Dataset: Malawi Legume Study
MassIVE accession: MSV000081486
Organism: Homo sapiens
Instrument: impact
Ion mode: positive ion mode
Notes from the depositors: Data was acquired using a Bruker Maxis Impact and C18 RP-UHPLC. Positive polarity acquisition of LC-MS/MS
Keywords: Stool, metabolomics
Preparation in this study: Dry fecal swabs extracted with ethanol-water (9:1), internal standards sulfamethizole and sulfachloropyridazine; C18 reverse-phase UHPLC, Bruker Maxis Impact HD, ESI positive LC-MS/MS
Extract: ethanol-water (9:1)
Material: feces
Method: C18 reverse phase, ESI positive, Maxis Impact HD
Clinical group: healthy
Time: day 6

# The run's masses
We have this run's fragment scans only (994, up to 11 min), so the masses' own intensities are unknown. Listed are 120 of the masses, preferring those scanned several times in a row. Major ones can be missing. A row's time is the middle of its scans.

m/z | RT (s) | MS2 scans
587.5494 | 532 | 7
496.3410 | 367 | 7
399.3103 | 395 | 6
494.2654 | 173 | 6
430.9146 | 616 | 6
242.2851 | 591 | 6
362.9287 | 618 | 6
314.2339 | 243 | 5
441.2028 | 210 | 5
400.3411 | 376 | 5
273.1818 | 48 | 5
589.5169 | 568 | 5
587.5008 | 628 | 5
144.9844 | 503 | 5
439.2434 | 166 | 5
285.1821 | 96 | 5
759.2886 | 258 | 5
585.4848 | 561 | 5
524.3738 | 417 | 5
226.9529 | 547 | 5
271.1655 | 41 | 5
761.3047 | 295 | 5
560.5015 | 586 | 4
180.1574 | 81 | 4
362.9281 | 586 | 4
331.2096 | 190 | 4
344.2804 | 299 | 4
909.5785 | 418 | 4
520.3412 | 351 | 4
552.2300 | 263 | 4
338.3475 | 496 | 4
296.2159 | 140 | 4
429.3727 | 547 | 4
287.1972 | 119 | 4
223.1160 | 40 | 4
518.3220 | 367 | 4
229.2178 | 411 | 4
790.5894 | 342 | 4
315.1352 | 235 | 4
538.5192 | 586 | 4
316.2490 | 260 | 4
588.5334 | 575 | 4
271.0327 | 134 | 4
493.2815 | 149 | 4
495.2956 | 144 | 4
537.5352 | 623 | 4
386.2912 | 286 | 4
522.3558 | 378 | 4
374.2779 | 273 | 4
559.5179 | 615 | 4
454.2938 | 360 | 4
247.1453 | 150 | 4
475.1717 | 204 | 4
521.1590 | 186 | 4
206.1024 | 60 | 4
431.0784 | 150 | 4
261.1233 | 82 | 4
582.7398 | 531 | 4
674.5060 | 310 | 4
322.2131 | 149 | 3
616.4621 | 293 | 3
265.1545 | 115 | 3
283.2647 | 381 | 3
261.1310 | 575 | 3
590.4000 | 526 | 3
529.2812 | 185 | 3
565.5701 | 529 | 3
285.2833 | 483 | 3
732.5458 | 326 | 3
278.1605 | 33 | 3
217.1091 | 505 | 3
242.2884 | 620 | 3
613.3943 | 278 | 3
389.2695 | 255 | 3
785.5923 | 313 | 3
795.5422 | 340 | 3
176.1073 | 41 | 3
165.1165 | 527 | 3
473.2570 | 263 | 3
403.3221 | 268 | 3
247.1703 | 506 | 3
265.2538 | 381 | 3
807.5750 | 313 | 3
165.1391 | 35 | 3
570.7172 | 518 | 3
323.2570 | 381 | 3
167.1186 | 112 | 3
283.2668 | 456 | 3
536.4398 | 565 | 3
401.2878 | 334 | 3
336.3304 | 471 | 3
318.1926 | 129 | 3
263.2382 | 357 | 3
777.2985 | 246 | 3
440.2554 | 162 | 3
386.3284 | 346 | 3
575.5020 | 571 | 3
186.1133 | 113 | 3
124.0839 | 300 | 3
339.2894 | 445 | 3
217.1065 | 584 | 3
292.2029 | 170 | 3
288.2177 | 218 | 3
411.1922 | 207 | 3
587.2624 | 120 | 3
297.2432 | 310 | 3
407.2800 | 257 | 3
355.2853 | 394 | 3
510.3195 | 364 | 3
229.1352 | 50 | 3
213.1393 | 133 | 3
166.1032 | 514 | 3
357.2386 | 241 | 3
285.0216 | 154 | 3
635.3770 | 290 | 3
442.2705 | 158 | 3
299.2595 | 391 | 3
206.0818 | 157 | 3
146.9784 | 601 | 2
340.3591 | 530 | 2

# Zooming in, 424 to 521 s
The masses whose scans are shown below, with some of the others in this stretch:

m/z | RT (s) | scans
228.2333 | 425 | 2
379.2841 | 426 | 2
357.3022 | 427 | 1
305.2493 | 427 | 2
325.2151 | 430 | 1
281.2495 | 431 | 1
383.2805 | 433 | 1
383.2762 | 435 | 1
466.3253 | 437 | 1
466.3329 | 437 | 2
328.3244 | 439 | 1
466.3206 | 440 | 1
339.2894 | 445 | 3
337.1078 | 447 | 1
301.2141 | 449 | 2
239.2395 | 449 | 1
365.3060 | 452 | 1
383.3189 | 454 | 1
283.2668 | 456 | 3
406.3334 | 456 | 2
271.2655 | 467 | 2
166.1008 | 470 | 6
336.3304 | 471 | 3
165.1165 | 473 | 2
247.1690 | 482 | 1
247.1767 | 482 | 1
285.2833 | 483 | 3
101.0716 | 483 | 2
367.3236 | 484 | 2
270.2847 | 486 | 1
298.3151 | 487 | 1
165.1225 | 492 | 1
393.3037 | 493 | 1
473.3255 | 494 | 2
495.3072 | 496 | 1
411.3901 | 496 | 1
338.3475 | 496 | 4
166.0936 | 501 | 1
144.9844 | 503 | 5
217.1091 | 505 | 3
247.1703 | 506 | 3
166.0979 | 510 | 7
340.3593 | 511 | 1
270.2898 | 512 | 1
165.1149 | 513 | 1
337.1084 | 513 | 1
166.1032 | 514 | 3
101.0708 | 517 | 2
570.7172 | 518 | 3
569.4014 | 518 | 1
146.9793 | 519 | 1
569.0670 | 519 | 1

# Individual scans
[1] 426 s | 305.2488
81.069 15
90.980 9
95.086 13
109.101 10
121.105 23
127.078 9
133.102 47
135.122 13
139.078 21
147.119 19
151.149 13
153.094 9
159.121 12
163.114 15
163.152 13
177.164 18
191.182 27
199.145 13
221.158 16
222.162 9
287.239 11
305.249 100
Ion formula C20H33O2+; adduct and structure open.

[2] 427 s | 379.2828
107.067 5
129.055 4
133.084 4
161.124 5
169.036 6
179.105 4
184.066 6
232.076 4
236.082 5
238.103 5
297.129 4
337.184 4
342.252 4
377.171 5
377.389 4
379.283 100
Ion formula probably C23H39O4+. A better scan would help confirm this.

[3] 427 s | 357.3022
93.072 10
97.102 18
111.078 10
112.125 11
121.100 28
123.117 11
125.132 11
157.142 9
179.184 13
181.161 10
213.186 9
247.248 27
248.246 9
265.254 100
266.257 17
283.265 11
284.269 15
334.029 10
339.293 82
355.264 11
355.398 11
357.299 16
Likely formula C21H40O4 ([M+H]+, ion C21H41O4+). (p = 0.74).
Annotated peaks: 97.102 = C7H13+; 121.100 = C9H13+; 123.117 = C9H15+; 125.132 = C9H17+; 213.186 = C13H25O2+ loss of C8H16O2; 265.254 = C18H33O+ loss of C3H8O3; 283.265 = C18H35O2+ loss of C3H6O2; 357.299 = C21H41O4+ (precursor)

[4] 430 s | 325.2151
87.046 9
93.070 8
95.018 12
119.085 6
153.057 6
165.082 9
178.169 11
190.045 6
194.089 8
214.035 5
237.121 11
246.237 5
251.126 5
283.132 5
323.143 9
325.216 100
Ion formula probably C20H30NaO2+. This ion alone may not settle the call.

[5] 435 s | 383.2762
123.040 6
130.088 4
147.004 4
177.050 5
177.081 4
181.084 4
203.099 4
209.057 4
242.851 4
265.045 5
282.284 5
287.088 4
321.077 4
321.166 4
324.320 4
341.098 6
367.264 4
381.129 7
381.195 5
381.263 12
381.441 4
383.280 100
Ion formula probably C22H39O5+. A better scan would help confirm this.

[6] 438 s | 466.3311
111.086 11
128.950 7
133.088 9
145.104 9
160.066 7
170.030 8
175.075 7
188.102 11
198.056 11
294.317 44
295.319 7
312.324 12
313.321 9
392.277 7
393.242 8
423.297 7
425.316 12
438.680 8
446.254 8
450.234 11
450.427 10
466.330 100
Ion formula C23H49NO6P+; adduct and structure open. A better scan would help confirm this.

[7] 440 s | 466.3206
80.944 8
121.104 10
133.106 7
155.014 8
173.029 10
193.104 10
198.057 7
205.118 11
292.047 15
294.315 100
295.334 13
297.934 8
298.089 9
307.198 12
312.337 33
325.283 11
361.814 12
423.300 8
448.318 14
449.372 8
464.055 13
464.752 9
Ranked ion formulas (unconfirmed): C23H48NO6S+, score 0.10.

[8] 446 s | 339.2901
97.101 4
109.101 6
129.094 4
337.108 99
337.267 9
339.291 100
Ion formula probably C21H39O3+. A better scan would help confirm this.

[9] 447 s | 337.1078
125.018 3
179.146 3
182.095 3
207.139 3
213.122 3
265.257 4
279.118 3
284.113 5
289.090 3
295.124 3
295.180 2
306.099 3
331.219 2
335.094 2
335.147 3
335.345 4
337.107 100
Ion formula probably C18H18NaO5+. This ion alone may not settle the call.

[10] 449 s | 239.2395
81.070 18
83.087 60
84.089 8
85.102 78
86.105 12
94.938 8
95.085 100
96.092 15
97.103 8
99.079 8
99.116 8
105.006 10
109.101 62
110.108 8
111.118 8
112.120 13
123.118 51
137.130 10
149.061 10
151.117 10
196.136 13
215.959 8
Low-mass fragments fit 111.118 C8H15+, 85.102 C6H13+, 83.087 C6H11+.

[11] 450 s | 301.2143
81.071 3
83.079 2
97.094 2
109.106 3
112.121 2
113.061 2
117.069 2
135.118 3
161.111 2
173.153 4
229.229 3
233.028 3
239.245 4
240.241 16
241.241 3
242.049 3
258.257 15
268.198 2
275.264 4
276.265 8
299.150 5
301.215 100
Ion formula probably C20H29O2+. A better scan would help confirm this.

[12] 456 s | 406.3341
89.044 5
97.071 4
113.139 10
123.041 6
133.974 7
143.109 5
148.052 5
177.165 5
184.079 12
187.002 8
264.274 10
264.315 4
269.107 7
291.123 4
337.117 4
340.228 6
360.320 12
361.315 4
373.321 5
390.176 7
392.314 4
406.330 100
Ion formula probably C25H44NO3+. A better scan would help confirm this.

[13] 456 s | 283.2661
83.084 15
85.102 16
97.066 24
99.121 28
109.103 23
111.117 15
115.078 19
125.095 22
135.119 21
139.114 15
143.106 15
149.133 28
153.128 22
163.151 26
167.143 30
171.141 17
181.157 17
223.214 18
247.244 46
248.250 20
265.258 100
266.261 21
Precursor loses 2 H2O to 247.244. Low-mass fragments fit 153.128 C10H17O+, 97.066 C6H9O+, 85.102 C6H13+, 83.084 C6H11+.

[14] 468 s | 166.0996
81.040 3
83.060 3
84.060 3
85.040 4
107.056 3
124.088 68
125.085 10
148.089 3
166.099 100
Precursor loses C2H2O to 124.088. Low-mass fragments fit 85.040 C3H5N2O+.

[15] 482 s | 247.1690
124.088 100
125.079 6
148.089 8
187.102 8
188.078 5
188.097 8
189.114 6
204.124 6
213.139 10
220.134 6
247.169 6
Ion formula probably C16H23O2+. (p = 0.88)

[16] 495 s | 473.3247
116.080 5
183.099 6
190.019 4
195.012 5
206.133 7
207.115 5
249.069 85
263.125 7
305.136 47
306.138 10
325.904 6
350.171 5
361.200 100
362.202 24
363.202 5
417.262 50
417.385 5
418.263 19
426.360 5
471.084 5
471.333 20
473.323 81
Ion formula probably C29H45O5+. A better scan would help confirm this.

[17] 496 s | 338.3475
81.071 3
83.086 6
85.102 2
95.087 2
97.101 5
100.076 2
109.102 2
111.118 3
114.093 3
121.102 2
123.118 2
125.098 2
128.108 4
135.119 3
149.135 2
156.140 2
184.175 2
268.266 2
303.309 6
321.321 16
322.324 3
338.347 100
Precursor loses NH3 to 321.321, H2O + NH3 to 303.309. Low-mass fragments fit 128.108 C7H14NO+, 121.102 C9H13+, 111.118 C8H15+, 109.102 C8H13+, 97.101 C7H13+, 95.087 C7H11+, 85.102 C6H13+, 83.086 C6H11+, 81.071 C6H9+.

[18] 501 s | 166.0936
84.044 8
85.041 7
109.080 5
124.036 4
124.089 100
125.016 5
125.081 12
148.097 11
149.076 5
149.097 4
Low-mass fragments fit 84.044 C4H6NO+.

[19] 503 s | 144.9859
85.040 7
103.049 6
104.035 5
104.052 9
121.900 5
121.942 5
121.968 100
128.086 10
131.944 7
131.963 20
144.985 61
Unknown.

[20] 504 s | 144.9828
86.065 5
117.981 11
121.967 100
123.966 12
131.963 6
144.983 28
Likely inorganic or metal-containing ion. (p = 0.80)

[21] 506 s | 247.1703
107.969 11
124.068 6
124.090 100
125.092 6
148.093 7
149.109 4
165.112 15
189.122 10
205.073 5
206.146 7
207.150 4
Ion formula probably C16H23O2+. A better scan would help confirm this. (p = 0.87)

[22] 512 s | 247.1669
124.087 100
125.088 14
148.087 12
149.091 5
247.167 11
Ion formula probably C12H19N6+. A better scan would help confirm this. (p = 0.89).
Annotated peaks: 124.087 = C6H10N3+ loss of C6H9N3; 148.087 = C8H10N3+ loss of C4H9N3; 247.167 = C12H19N6+ (precursor)

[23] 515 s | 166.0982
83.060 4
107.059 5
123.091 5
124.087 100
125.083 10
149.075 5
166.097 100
Likely formula C8H11N3O ([M+H]+, ion C8H12N3O+). (p = 0.83).
Chance of each structure for C8H11N3O [M+H]+: N-(2,4-diaminophenyl)acetamide, CC(=O)Nc1ccc(N)cc1N 6%; CC(=O)Nc1ccc(C)c(N)n1 (in silico) 5%; CC(=O)Nc1nc(N)ccc1C (in silico) 4%; CC(=O)Nc1cc(C)cc(N)n1 (in silico) 4%; none of these 81%
Annotated peaks: 83.060 = C4H7N2+ loss of C4H5NO; 123.091 = C7H11N2+ loss of HNCO; 124.087 = C6H10N3+ loss of C2H2O; 166.097 = C8H12N3O+ (precursor)

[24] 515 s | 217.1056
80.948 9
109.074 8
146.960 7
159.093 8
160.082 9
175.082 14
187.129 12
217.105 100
Likely inorganic or metal-containing ion. A better scan would help confirm this. (p = 0.71)

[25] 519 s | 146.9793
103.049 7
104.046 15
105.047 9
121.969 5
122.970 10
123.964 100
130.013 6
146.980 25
Likely inorganic or metal-containing ion. (p = 0.80)

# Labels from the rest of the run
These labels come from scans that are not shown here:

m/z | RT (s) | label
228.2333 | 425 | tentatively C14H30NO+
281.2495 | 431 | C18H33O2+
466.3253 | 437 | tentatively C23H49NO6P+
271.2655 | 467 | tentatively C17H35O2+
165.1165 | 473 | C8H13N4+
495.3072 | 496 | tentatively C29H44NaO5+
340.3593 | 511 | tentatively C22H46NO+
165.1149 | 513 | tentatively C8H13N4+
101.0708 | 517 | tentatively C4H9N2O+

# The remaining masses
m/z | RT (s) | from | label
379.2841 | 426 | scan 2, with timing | tentatively C23H39O4+, though it may just be [M+Na]+ of the molecule that gives 357.3022 (C21H40O4)
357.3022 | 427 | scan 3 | probably C21H40O4 [M+H]+
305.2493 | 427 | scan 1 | probably C20H33O2+
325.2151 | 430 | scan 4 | tentatively C20H30NaO2+
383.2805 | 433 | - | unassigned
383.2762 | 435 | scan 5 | tentatively C22H39O5+
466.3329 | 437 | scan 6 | probably C23H49NO6P+
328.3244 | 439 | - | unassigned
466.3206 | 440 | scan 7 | unassigned
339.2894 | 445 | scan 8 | tentatively C21H39O3+
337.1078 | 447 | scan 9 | tentatively C18H18NaO5+
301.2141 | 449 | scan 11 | tentatively C20H29O2+
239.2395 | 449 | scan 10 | unassigned
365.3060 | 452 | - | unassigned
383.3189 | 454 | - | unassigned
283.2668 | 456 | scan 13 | unassigned
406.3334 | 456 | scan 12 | tentatively C25H44NO3+
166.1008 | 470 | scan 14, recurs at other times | unassigned (perhaps background, or a peak's tail)
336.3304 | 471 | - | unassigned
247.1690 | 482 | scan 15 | tentatively C16H23O2+
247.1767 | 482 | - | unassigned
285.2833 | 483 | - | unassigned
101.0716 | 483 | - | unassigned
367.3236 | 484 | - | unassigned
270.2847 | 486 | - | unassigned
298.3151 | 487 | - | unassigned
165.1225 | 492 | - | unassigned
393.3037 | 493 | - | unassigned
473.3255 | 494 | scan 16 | tentatively C29H45O5+
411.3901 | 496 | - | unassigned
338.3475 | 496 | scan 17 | unassigned
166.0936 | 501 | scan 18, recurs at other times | unassigned (perhaps background, or a peak's tail)
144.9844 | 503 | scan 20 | probably an inorganic or metal-containing ion
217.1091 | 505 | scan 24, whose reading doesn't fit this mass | unassigned
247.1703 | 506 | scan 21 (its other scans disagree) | tentatively C16H23O2+
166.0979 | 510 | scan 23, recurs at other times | probably C8H11N3O [M+H]+ (perhaps background, or a peak's tail)
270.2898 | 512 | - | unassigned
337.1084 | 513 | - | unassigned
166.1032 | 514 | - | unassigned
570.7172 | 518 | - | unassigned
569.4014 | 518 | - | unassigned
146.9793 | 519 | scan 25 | probably an inorganic or metal-containing ion
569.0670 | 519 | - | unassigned